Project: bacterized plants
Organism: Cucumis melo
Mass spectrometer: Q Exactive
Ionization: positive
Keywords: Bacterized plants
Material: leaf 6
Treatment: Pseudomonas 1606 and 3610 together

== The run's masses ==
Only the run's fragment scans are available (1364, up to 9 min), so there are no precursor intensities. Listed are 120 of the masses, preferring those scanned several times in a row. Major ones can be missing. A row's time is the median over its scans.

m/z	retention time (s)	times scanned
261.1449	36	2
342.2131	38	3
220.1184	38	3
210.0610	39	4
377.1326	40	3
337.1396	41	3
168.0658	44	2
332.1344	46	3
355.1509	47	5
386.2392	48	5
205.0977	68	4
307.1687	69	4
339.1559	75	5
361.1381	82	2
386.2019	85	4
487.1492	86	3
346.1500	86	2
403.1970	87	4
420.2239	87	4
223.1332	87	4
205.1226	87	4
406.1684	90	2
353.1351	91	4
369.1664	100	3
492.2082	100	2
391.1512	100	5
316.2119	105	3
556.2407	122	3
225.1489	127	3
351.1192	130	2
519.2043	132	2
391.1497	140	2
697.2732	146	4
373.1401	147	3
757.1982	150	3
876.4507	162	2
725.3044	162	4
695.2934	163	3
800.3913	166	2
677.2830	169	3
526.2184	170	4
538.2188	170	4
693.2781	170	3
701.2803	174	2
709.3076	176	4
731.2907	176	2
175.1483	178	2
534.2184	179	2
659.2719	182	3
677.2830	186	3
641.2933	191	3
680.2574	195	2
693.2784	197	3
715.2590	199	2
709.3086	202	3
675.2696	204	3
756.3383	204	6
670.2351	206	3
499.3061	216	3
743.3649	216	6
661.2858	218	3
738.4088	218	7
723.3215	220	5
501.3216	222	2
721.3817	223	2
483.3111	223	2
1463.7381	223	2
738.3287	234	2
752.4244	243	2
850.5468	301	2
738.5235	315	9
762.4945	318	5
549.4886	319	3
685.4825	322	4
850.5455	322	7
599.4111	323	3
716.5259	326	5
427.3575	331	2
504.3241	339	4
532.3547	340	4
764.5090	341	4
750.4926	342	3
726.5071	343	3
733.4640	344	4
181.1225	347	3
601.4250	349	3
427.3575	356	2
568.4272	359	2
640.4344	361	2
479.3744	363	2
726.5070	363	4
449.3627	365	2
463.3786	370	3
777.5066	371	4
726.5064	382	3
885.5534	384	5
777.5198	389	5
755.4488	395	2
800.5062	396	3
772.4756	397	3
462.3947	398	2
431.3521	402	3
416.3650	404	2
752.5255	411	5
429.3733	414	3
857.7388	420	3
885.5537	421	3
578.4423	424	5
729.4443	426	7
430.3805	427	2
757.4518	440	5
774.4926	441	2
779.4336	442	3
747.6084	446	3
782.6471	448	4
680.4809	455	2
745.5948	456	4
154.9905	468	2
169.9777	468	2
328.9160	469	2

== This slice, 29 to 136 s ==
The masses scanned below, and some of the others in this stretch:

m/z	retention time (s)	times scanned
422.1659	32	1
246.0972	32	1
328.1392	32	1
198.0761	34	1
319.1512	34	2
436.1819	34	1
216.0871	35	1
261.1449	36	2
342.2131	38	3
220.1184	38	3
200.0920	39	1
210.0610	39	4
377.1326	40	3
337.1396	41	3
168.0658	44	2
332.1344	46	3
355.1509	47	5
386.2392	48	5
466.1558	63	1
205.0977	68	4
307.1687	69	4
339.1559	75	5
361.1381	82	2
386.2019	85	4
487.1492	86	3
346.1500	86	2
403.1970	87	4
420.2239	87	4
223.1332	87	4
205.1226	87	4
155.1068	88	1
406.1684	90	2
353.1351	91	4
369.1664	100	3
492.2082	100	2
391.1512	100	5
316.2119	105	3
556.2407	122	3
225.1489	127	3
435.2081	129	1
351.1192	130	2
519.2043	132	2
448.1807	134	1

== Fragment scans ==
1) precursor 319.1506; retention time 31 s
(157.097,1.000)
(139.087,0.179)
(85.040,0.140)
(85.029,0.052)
Best ion formula, uncertain: C13H23N2O7+. Estimated probability 0.64.
Assigned peaks:
- 85.029 C4H5O2+
- 85.040 C3H5N2O+
- 139.087 C7H11N2O+
- 157.097 C7H13N2O2+

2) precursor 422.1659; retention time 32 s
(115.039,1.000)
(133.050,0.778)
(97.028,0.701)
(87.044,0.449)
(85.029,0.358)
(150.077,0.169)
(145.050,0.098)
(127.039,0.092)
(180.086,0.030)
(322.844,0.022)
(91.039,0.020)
Likely formula C17H24O11 ([M+NH4]+, ion C17H28NO11+). Estimated probability 1.00. Likely class: Organooxygen compounds.
Assigned peaks:
- 85.029 C4H5O2+
- 87.044 C4H7O2+
- 97.028 C5H5O2+
- 115.039 C5H7O3+
- 127.039 C6H7O3+
- 133.050 C5H9O4+
- 145.050 C6H9O4+
- 150.077 C5H12NO4+
Structure candidates for C17H24O11 [M+NH4]+, most likely first:
- OCC1(O)COC(OCC2OC(Oc3ccc(O)cc3)C(O)C(O)C2O)C1O 0.48
- OCC1OC(Oc2ccc(O)cc2)C(OC2OCC(O)(CO)C2O)C(O)C1O 0.09
- OCC1(O)COC(OCC2OC(Oc3ccccc3O)C(O)C(O)C2O)C1O 0.08
- something else 0.35

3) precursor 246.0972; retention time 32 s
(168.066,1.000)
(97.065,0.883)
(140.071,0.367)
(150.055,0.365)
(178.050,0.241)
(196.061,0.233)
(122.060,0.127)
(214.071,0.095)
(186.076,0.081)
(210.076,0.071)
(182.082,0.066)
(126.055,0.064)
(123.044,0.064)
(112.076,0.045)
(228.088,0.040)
Likely formula C10H15NO6 ([M+H]+, ion C10H16NO6+). Estimated probability 0.97.
Assigned peaks:
- 97.065 C6H9O+
- 112.076 C6H10NO+
- 122.060 C7H8NO+
- 123.044 C7H7O2+
- 126.055 C6H8NO2+
- 140.071 C7H10NO2+
- 150.055 C8H8NO2+
- 168.066 C8H10NO3+ (loss of C2H6O3)
- 178.050 C9H8NO3+
- 182.082 C9H12NO3+ (loss of CH2O2 + H2O)
- 186.076 C8H12NO4+ (loss of C2H4O2)
- 196.061 C9H10NO4+
- 210.076 C10H12NO4+ (loss of 2 H2O)
- 214.071 C9H12NO5+ (loss of CH4O)

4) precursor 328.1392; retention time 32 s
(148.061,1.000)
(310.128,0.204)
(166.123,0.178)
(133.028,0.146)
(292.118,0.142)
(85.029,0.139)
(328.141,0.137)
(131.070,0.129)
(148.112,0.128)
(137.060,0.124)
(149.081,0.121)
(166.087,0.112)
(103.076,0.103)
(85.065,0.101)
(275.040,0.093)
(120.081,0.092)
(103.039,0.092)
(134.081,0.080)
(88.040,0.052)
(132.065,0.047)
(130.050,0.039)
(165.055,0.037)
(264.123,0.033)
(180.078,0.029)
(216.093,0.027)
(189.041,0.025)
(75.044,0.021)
Best ion formula, uncertain: C15H22NO7+. Estimated probability 0.74.
Assigned peaks:
- 85.029 C4H5O2+
- 85.065 C5H9O+
- 88.040 C3H6NO2+
- 103.039 C4H7O3+
- 103.076 C5H11O2+
- 120.081 C8H10N+
- 131.070 C6H11O3+
- 132.065 C5H10NO3+
- 133.028 C8H5O2+
- 134.081 C5H12NO3+
- 137.060 C8H9O2+
- 148.061 C5H10NO4+
- 148.112 C10H14N+
- 149.081 C6H13O4+
- 166.087 C9H12NO2+
- 166.123 C10H16NO+
- 292.118 C15H18NO5+ (loss of 2 H2O)
- 310.128 C15H20NO6+ (loss of H2O)
- 328.141 C15H22NO7+ (precursor)

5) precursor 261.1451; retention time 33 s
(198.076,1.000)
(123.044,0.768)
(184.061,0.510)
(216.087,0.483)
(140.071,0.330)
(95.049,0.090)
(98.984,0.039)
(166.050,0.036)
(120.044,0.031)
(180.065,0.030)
Ion formula C11H21N2O5+; adduct and structure open. Estimated probability 0.99.
Assigned peaks:
- 95.049 C6H7O+
- 123.044 C7H7O2+
- 140.071 C7H10NO2+
- 184.061 C8H10NO4+
- 198.076 C9H12NO4+
- 216.087 C9H14NO5+ (loss of C2H7N)

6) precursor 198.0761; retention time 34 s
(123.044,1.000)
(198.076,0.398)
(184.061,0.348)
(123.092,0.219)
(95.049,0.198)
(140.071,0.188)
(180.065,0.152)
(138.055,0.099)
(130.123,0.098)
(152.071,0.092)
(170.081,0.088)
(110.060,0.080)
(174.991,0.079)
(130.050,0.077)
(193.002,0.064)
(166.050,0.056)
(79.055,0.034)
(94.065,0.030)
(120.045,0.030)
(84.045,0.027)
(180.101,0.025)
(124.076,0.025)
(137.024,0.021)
Ion formula C9H12NO4+; adduct and structure open. Estimated probability 0.99.
Assigned peaks:
- 95.049 C6H7O+
- 110.060 C6H8NO+ (loss of C3H4O3)
- 123.044 C7H7O2+ (loss of C2H5NO2)
- 130.050 C5H8NO3+ (loss of C4H4O)
- 138.055 C7H8NO2+ (loss of C2H4O2)
- 140.071 C7H10NO2+ (loss of C2H2O2)
- 152.071 C8H10NO2+ (loss of CH2O2)
- 166.050 C8H8NO3+ (loss of CH4O)
- 170.081 C8H12NO3+ (loss of CO)
- 180.065 C9H10NO3+ (loss of H2O)
- 184.061 C8H10NO4+ (loss of CH2)
- 198.076 C9H12NO4+ (precursor)

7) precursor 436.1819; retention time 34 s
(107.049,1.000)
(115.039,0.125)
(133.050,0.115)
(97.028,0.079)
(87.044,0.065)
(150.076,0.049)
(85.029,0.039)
Likely formula C18H26O11 ([M+NH4]+, ion C18H30NO11+). Estimated probability 1.00.
Assigned peaks:
- 87.044 C4H7O2+
- 97.028 C5H5O2+
- 107.049 C7H7O+
- 115.039 C5H7O3+
- 133.050 C5H9O4+
- 150.076 C5H12NO4+
Structure candidates for C18H26O11 [M+NH4]+, most likely first:
- OCc1ccccc1OC1OC(COC2OCC(O)(CO)C2O)C(O)C(O)C1O 0.05
- OCc1ccc(OC2OC(COC3OCC(O)(CO)C3O)C(O)C(O)C2O)cc1 0.05
- OCC1(O)COC(OCC2OC(OCc3ccc(O)cc3)C(O)C(O)C2O)C1O 0.05
- OCC1OC(OCc2ccc(O)cc2)C(O)C(O)C1(O)C1OCC(O)(CO)C1O 0.04
- something else 0.81

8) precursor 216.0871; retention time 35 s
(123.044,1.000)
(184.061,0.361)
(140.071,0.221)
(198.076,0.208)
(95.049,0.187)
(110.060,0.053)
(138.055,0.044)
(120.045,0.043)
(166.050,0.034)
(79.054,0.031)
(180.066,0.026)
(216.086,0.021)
Ion formula C9H14NO5+; adduct and structure open. Estimated probability 1.00.
Assigned peaks:
- 95.049 C6H7O+
- 110.060 C6H8NO+
- 120.045 C7H6NO+
- 123.044 C7H7O2+ (loss of C2H7NO3)
- 138.055 C7H8NO2+ (loss of C2H6O3)
- 140.071 C7H10NO2+ (loss of C2H4O3)
- 184.061 C8H10NO4+ (loss of CH4O)
- 198.076 C9H12NO4+ (loss of H2O)
- 216.086 C9H14NO5+ (precursor)

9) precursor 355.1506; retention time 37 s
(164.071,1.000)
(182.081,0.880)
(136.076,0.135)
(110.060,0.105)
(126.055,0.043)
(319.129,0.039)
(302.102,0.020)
Ion formula C16H23N2O7+; adduct and structure open. Another ion of the same compound would help confirm this. Estimated probability 0.90.
Assigned peaks:
- 110.060 C6H8NO+
- 126.055 C6H8NO2+
- 136.076 C8H10NO+
- 164.071 C9H10NO2+
- 182.081 C9H12NO3+

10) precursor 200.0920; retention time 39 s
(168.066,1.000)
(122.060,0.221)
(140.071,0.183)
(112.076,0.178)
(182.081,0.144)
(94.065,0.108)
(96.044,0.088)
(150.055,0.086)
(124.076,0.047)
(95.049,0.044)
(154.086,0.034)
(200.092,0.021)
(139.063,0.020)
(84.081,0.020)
Ion formula C9H14NO4+; adduct and structure open. Estimated probability 1.00.
Assigned peaks:
- 94.065 C6H8N+
- 95.049 C6H7O+
- 96.044 C5H6NO+
- 112.076 C6H10NO+ (loss of C3H4O3)
- 122.060 C7H8NO+ (loss of C2H6O3)
- 124.076 C7H10NO+ (loss of C2H4O3)
- 140.071 C7H10NO2+ (loss of C2H4O2)
- 150.055 C8H8NO2+
- 168.066 C8H10NO3+ (loss of CH4O)
- 182.081 C9H12NO3+ (loss of H2O)
- 200.092 C9H14NO4+ (precursor)

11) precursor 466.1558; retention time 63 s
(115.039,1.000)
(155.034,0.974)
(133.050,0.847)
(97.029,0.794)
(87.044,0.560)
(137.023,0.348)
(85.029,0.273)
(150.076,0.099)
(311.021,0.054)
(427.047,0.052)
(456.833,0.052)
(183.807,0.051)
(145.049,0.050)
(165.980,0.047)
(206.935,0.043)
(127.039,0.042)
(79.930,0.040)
Ion formula C18H28NO13+; adduct and structure open. Estimated probability 1.00.
Assigned peaks:
- 85.029 C4H5O2+
- 87.044 C4H7O2+
- 97.029 C5H5O2+
- 115.039 C5H7O3+
- 127.039 C6H7O3+
- 133.050 C5H9O4+
- 137.023 C7H5O3+
- 145.049 C6H9O4+
- 150.076 C5H12NO4+
- 155.034 C7H7O4+

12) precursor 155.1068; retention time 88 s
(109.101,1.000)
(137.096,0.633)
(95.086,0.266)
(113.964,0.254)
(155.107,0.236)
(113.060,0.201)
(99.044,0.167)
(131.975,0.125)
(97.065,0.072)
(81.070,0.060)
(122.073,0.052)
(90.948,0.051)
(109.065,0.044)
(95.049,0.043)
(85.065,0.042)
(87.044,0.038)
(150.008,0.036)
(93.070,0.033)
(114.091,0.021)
Likely formula C9H14O2 ([M+H]+, ion C9H15O2+). Estimated probability 0.93.
Assigned peaks:
- 81.070 C6H9+ (loss of C3H6O2)
- 85.065 C5H9O+ (loss of C4H6O)
- 95.049 C6H7O+ (loss of C3H8O)
- 95.086 C7H11+ (loss of C2H4O2)
- 97.065 C6H9O+ (loss of C3H6O)
- 99.044 C5H7O2+ (loss of C4H8)
- 109.065 C7H9O+ (loss of C2H6O)
- 109.101 C8H13+ (loss of CH2O2)
- 113.060 C6H9O2+ (loss of C3H6)
- 137.096 C9H13O+ (loss of H2O)
- 155.107 C9H15O2+ (precursor)
Structure candidates for C9H14O2 [M+H]+, most likely first:
- 2-nonen-4-olide, CCCCCC1C=CC(=O)O1 0.43
- 2-butan-2-yl-2,3-dihydropyran-6-one, CCC(C)C1CC=CC(=O)O1 0.05
- 2-butyl-3-methyl-2H-furan-5-one, CCCCC1OC(=O)C=C1C 0.03
- something else 0.49

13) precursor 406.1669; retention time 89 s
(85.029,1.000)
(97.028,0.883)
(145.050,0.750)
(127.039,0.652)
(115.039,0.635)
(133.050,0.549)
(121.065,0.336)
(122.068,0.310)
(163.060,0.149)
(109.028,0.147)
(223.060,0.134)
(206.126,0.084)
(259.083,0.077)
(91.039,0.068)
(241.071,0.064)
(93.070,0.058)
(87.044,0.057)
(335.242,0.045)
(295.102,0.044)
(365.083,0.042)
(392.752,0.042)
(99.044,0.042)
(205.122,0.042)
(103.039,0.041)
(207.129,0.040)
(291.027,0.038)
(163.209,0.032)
By mass alone: 163.060 C6H11O5+, 145.050 C6H9O4+, 133.050 C5H9O4+, 127.039 C6H7O3+, 121.065 C8H9O+, 115.039 C5H7O3+, 109.028 C6H5O2+, 97.028 C5H5O2+, 93.070 C7H9+, 91.039 C3H7O3+, 87.044 C4H7O2+, 85.029 C4H5O2+.

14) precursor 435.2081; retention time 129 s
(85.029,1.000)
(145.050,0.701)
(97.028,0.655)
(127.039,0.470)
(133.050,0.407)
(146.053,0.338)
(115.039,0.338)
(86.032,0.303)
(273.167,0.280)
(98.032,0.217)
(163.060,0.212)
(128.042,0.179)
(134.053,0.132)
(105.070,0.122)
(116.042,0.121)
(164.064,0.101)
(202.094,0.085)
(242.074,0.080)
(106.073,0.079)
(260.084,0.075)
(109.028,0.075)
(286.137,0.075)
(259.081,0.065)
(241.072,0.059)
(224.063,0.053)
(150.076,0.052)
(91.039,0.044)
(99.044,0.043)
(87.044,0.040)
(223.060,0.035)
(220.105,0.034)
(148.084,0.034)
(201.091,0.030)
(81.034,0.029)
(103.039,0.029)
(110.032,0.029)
By mass alone: 163.060 C6H11O5+, 150.076 C5H12NO4+, 145.050 C6H9O4+, 133.050 C5H9O4+, 127.039 C6H7O3+, 115.039 C5H7O3+, 109.028 C6H5O2+, 105.070 C8H9+, 97.028 C5H5O2+, 85.029 C4H5O2+.

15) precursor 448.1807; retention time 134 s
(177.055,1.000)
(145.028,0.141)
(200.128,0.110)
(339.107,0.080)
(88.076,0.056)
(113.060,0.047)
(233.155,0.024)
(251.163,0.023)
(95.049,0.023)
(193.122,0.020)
Tentatively Regaloside F, COc1cc(C=CC(=O)OCC(O)COC2OC(CO)C(O)C(O)C2O)ccc1O or a related isomer (C19H26O11, [M+NH4]+). Estimated probability 0.52. Likely class: Glycerolipids.
Assigned peaks:
- 113.060 C6H9O2+
- 145.028 C9H5O2+
- 177.055 C10H9O3+
- 200.128 C10H18NO3+
- 339.107 C16H19O8+
Structure candidates for C19H26O11 [M+NH4]+, most likely first:
- Regaloside F, COc1cc(C=CC(=O)OCC(O)COC2OC(CO)C(O)C(O)C2O)ccc1O 0.07
- COc1cc(C=CC(=O)OCC2OC(OCC(O)CO)C(O)C(O)C2O)ccc1O (in silico) 0.03
- something else 0.90

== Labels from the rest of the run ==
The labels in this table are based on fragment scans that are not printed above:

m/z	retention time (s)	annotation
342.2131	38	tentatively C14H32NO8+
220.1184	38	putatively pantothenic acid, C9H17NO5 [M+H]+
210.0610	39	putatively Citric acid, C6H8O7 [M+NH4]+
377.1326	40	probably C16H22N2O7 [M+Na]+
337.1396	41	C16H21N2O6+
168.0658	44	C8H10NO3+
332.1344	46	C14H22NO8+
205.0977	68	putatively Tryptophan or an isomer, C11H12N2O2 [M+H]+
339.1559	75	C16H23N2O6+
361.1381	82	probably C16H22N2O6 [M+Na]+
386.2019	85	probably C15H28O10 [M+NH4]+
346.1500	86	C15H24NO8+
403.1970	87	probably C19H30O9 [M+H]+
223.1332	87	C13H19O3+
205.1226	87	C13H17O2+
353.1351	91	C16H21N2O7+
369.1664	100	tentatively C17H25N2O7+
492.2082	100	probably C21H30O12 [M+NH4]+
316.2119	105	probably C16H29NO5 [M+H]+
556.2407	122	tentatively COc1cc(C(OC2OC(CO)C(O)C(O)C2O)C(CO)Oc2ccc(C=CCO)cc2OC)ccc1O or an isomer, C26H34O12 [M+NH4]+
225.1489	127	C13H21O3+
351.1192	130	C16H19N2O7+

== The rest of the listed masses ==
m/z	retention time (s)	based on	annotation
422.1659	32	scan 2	probably C17H24O11 [M+NH4]+
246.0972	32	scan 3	probably C10H15NO6 [M+H]+
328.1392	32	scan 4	tentatively C15H22NO7+
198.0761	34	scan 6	C9H12NO4+
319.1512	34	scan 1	tentatively C13H23N2O7+
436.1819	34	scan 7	probably C18H26O11 [M+NH4]+
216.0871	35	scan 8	C9H14NO5+
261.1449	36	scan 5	C11H21N2O5+
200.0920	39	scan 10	C9H14NO4+
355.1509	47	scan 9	probably C16H23N2O7+
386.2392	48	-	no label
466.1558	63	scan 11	C18H28NO13+
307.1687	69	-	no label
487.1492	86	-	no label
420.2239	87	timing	probably [M+NH4]+ of the molecule that gives 403.1970 (C19H30O9)
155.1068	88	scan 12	probably C9H14O2 [M+H]+
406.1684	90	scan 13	no label
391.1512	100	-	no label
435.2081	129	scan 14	no label
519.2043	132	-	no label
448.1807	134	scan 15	tentatively Regaloside F or an isomer, C19H26O11 [M+NH4]+

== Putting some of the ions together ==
- At 87 s, 2 masses probably come from one molecule, C19H30O9: 403.1970 [M+H]+ and 420.2239 [M+NH4]+.